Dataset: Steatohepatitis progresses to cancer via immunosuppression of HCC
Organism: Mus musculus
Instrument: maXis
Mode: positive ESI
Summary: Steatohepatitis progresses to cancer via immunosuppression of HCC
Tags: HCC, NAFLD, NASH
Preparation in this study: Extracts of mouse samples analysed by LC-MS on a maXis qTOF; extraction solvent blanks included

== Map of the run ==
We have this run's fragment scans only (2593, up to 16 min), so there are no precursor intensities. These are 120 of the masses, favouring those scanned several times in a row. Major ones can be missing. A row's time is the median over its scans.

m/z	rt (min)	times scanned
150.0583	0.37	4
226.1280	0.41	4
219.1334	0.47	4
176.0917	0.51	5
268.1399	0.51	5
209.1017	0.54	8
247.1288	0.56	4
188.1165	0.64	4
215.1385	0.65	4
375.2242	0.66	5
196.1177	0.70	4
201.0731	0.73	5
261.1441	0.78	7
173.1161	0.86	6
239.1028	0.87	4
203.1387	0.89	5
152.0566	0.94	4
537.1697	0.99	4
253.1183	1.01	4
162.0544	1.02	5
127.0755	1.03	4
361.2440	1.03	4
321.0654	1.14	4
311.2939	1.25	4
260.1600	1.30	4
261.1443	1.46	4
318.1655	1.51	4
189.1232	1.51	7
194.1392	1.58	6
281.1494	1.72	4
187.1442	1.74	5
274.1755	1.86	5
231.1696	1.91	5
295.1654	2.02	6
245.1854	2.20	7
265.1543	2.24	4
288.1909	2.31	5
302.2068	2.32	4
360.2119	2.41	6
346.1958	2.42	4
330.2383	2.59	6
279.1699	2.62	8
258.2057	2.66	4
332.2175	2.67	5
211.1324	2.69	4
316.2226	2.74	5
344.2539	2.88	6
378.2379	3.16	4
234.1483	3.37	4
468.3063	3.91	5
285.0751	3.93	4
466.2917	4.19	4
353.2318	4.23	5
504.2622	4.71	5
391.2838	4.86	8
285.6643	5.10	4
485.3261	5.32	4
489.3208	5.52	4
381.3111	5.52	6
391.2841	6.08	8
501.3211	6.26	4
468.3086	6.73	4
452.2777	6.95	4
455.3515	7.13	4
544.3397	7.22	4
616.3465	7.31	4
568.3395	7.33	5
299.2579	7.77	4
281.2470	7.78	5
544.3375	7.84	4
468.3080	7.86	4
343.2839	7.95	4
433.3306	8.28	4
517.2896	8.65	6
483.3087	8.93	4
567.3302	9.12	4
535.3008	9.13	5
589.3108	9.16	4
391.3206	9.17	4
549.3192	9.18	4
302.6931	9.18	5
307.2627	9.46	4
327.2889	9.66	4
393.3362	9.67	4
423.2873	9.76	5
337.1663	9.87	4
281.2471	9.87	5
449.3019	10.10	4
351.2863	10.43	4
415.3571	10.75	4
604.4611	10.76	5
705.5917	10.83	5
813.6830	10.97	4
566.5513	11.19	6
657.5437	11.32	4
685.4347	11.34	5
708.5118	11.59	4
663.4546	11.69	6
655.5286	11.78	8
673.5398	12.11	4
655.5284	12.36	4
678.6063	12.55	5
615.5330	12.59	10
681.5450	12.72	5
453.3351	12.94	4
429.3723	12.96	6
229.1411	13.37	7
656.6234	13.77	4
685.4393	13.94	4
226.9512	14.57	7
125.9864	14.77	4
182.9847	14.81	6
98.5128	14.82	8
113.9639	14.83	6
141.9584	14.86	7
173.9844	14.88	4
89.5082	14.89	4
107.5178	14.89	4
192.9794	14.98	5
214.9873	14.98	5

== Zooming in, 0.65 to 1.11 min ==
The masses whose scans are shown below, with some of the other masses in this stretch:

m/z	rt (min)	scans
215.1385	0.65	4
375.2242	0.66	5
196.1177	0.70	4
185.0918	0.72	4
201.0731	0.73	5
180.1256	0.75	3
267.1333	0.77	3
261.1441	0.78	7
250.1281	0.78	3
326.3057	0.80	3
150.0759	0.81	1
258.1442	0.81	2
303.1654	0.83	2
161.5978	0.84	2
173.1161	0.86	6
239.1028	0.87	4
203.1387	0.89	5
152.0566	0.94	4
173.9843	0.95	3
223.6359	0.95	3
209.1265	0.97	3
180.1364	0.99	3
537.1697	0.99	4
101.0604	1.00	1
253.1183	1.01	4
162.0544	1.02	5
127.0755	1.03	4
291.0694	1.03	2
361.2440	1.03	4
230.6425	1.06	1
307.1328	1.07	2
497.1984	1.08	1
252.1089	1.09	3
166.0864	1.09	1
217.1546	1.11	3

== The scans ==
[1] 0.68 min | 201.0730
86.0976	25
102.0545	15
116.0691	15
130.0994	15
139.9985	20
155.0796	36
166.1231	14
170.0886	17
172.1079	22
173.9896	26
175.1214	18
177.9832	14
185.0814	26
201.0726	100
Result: No formula scored well. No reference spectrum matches.

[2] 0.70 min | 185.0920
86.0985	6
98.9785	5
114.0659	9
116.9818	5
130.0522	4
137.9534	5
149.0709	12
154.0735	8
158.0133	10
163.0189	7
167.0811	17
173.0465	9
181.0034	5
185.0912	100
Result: Likely formula C8H12N2O3 ([M+H]+, ion C8H13N2O3+).

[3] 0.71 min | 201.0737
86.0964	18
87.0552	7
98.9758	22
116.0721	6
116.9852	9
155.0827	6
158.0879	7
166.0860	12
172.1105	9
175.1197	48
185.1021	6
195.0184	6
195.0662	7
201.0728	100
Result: No formula scored well. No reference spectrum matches.

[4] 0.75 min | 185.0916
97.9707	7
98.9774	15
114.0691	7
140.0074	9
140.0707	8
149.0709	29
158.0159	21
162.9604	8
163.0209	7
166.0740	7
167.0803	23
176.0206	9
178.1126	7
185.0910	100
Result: Tentative composition C8H13N2O3+.

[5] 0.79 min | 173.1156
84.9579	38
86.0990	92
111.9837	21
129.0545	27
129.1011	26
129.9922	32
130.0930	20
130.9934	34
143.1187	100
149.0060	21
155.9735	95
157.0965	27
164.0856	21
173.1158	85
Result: Fragments with one fitting formula: 129.0545 C6H9O3+. No formula scored well. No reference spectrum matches.

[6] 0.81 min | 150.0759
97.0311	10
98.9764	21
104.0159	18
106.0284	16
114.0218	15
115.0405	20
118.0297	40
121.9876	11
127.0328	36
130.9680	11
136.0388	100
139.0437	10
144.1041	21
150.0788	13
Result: No formula scored well. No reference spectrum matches.

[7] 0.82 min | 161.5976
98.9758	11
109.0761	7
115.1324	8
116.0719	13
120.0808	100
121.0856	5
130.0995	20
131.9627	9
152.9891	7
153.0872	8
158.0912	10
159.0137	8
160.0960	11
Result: No formula scored well. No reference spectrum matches.

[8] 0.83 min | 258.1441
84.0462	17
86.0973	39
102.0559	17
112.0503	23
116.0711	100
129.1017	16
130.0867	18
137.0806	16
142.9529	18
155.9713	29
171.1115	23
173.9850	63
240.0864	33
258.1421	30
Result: Mass differences fit C5H7NO3 to 129.1017. Fragments with one fitting formula: 130.0867 C6H12NO2+, 116.0711 C5H10NO2+, 112.0503 C4H6N3O+. No formula scored well. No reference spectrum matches.

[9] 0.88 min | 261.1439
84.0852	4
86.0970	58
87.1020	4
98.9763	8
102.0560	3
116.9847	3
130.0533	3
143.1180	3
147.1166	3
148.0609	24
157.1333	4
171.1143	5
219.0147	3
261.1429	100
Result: Likely formula C11H20N2O5 ([M+H]+, ion C11H21N2O5+). Class: Carboxylic acids and derivatives.
Fragment ions:
  m/z 86.0970 C5H12N+ loss of C6H9NO5
  m/z 143.1180 C7H15N2O+ loss of C4H6O4
  m/z 148.0609 C5H10NO4+ loss of C6H11NO
  m/z 157.1333 C8H17N2O+ loss of C3H4O4
  m/z 261.1429 precursor

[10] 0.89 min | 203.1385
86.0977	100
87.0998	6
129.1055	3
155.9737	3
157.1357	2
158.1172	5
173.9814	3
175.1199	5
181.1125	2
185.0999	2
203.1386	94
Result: Ion formula C9H19N2O3+; adduct and structure open. A better scan would help confirm this.

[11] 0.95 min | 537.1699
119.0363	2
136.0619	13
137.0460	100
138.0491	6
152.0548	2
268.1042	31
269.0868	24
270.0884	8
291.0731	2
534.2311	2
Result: Ion formula C20H25N8O10+; adduct and structure open. Class: Purine nucleosides.
Fragment ions:
  m/z 136.0619 C5H6N5+
  m/z 137.0460 C5H5N4O+
  m/z 268.1042 C10H14N5O4+

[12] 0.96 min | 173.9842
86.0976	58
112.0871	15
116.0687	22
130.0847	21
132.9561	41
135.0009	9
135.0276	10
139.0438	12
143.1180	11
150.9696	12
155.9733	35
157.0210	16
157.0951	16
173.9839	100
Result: Mass differences fit H2O to 155.9733. No formula scored well. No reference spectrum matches.

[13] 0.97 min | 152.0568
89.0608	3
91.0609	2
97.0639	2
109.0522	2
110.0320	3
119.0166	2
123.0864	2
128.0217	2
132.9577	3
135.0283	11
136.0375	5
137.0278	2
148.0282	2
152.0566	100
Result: Ion formula C5H6N5O+; adduct and structure open.

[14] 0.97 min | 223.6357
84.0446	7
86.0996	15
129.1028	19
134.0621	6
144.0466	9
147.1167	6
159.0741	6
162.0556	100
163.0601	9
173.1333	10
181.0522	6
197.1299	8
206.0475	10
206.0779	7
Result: No formula scored well. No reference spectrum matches.

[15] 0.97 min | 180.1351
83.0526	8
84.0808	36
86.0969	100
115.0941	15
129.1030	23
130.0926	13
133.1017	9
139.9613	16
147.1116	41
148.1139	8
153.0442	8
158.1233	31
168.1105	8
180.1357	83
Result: Fragments with one fitting formula: 86.0969 C5H12N+, 84.0808 C5H10N+. Possible markers: 86.0969 (leucine or isoleucine immonium), 84.0808 (lysine or pipecolate immonium). No formula scored well. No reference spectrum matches.

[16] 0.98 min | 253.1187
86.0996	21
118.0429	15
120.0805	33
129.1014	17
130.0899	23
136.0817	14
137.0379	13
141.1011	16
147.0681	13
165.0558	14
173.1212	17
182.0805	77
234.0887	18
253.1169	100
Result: Tentative composition C12H17N2O4+. A better scan would help confirm this.

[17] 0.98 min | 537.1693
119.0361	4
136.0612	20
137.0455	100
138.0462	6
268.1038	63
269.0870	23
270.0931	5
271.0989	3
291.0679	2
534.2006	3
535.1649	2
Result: Ion formula C20H25N8O10+; adduct and structure open. Class: Purine nucleosides.
Fragment ions:
  m/z 137.0455 C5H5N4O+
  m/z 268.1038 C10H14N5O4+

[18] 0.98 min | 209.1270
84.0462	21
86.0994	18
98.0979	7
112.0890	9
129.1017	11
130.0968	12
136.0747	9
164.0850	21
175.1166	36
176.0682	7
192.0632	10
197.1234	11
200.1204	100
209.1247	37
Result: No formula scored well. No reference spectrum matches.

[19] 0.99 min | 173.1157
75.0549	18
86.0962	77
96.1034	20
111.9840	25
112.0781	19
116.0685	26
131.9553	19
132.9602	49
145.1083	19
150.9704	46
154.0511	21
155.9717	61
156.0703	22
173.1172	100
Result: Fragments with one fitting formula: 145.1083 C5H13N4O+. No formula scored well. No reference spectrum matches.

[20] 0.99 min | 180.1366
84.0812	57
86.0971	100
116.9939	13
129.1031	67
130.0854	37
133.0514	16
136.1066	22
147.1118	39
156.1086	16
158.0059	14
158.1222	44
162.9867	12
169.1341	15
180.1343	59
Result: Fragments with one fitting formula: 86.0971 C5H12N+, 84.0812 C5H10N+. Possible markers: 86.0971 (leucine or isoleucine immonium), 84.0812 (lysine or pipecolate immonium). No formula scored well. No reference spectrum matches.

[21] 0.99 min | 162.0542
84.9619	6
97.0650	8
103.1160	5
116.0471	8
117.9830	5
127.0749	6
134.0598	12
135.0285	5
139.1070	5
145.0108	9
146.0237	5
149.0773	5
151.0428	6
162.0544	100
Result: Tentative composition C9H8NO2+. A better scan would help confirm this.

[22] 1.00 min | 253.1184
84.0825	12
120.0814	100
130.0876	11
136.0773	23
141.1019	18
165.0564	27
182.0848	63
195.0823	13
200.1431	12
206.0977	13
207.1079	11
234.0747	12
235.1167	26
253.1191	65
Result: Likely formula C12H16N2O4 ([M+H]+, ion C12H17N2O4+).

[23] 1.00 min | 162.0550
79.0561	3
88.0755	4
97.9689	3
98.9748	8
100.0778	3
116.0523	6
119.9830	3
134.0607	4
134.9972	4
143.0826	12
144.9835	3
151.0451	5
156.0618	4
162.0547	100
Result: Likely formula C9H7NO2 ([M+H]+, ion C9H8NO2+).

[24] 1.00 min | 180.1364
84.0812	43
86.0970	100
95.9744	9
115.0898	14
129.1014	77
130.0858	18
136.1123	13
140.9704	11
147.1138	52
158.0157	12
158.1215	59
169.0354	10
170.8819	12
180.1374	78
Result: Fragments with one fitting formula: 136.1123 C9H14N+, 86.0970 C5H12N+, 84.0812 C5H10N+. Possible markers: 86.0970 (leucine or isoleucine immonium), 84.0812 (lysine or pipecolate immonium). No formula scored well. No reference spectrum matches.

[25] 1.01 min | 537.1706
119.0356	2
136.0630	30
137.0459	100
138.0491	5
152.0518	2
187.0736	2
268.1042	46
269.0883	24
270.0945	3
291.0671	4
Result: Ion formula C20H25N8O10+; adduct and structure open. Class: Purine nucleosides.
Fragment ions:
  m/z 136.0630 C7H8N2O+•
  m/z 137.0459 C5H5N4O+
  m/z 268.1042 C10H14N5O4+

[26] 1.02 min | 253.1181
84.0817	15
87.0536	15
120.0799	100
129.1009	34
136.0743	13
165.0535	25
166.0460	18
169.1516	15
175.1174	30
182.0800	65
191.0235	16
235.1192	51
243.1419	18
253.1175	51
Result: Tentative composition C12H17N2O4+.

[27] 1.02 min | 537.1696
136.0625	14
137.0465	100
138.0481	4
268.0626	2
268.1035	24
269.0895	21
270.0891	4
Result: Ion formula C20H25N8O10+; adduct and structure open. Class: Purine nucleosides.
Fragment ions:
  m/z 136.0625 C5H6N5+
  m/z 137.0465 C5H5N4O+
  m/z 269.0895 C11H9N8O+

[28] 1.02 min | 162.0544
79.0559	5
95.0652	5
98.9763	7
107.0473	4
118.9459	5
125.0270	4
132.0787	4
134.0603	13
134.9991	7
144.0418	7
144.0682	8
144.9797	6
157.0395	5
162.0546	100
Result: Tentative composition C9H8NO2+.

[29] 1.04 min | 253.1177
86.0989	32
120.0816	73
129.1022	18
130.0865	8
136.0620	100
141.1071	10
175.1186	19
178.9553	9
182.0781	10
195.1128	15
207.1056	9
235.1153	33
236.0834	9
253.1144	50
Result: Likely formula C12H16N2O4 ([M+H]+, ion C12H17N2O4+). A better scan would help confirm this.
Structure candidates for C12H16N2O4 [M+H]+, most likely first:
  0.11 CC(N)C(=O)NC(Cc1ccc(O)cc1)C(=O)O
  0.04 H-Phe-Ser-OH, NC(Cc1ccccc1)C(=O)NC(CO)C(=O)O
  0.85 other
Fragment ions:
  m/z 120.0816 C8H10N+ loss of C4H7NO4
  m/z 129.1022 C6H13N2O+ loss of C6H4O3
  m/z 130.0865 C6H12NO2+ loss of C6H5NO2
  m/z 136.0620 C7H8N2O+•
  m/z 195.1128 C10H15N2O2+ loss of C2H2O2

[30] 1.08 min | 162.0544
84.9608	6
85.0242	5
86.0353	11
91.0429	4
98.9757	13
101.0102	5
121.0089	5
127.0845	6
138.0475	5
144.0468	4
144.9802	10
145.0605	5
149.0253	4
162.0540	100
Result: Tentative composition C9H8NO2+. A better scan would help confirm this.

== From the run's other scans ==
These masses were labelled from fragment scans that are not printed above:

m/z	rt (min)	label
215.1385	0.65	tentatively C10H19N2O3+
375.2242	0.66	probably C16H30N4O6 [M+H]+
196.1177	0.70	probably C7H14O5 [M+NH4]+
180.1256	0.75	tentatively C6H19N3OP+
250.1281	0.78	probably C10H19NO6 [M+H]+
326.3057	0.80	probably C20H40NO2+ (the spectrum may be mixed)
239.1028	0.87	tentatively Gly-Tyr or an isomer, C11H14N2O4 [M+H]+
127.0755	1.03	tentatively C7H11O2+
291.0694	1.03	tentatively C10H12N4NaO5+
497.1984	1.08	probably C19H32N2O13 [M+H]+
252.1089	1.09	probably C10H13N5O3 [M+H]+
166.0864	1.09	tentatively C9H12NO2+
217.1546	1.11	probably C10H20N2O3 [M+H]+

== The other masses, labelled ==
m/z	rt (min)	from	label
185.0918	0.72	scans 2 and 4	probably C8H12N2O3 [M+H]+
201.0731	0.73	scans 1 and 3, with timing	probably [M+Na]+ of the molecule that gives 196.1177 (C7H14O5)
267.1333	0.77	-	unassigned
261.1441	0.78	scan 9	probably C11H20N2O5 [M+H]+
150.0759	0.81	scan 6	unassigned
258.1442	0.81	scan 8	unassigned
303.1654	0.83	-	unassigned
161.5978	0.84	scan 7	unassigned
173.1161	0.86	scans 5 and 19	unassigned
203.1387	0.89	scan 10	probably C9H19N2O3+
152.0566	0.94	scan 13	probably C5H6N5O+
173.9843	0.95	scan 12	unassigned
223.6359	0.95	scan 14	unassigned
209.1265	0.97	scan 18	unassigned
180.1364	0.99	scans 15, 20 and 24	unassigned
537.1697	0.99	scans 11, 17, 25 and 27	C20H25N8O10+
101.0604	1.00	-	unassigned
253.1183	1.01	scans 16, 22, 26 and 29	probably C12H16N2O4 [M+H]+
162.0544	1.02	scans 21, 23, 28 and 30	probably C9H7NO2 [M+H]+
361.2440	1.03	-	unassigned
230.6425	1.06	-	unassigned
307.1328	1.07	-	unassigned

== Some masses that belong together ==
- At 0.70 min, 2 masses probably come from one molecule, C7H14O5: 196.1177 [M+NH4]+ and 201.0731 [M+Na]+.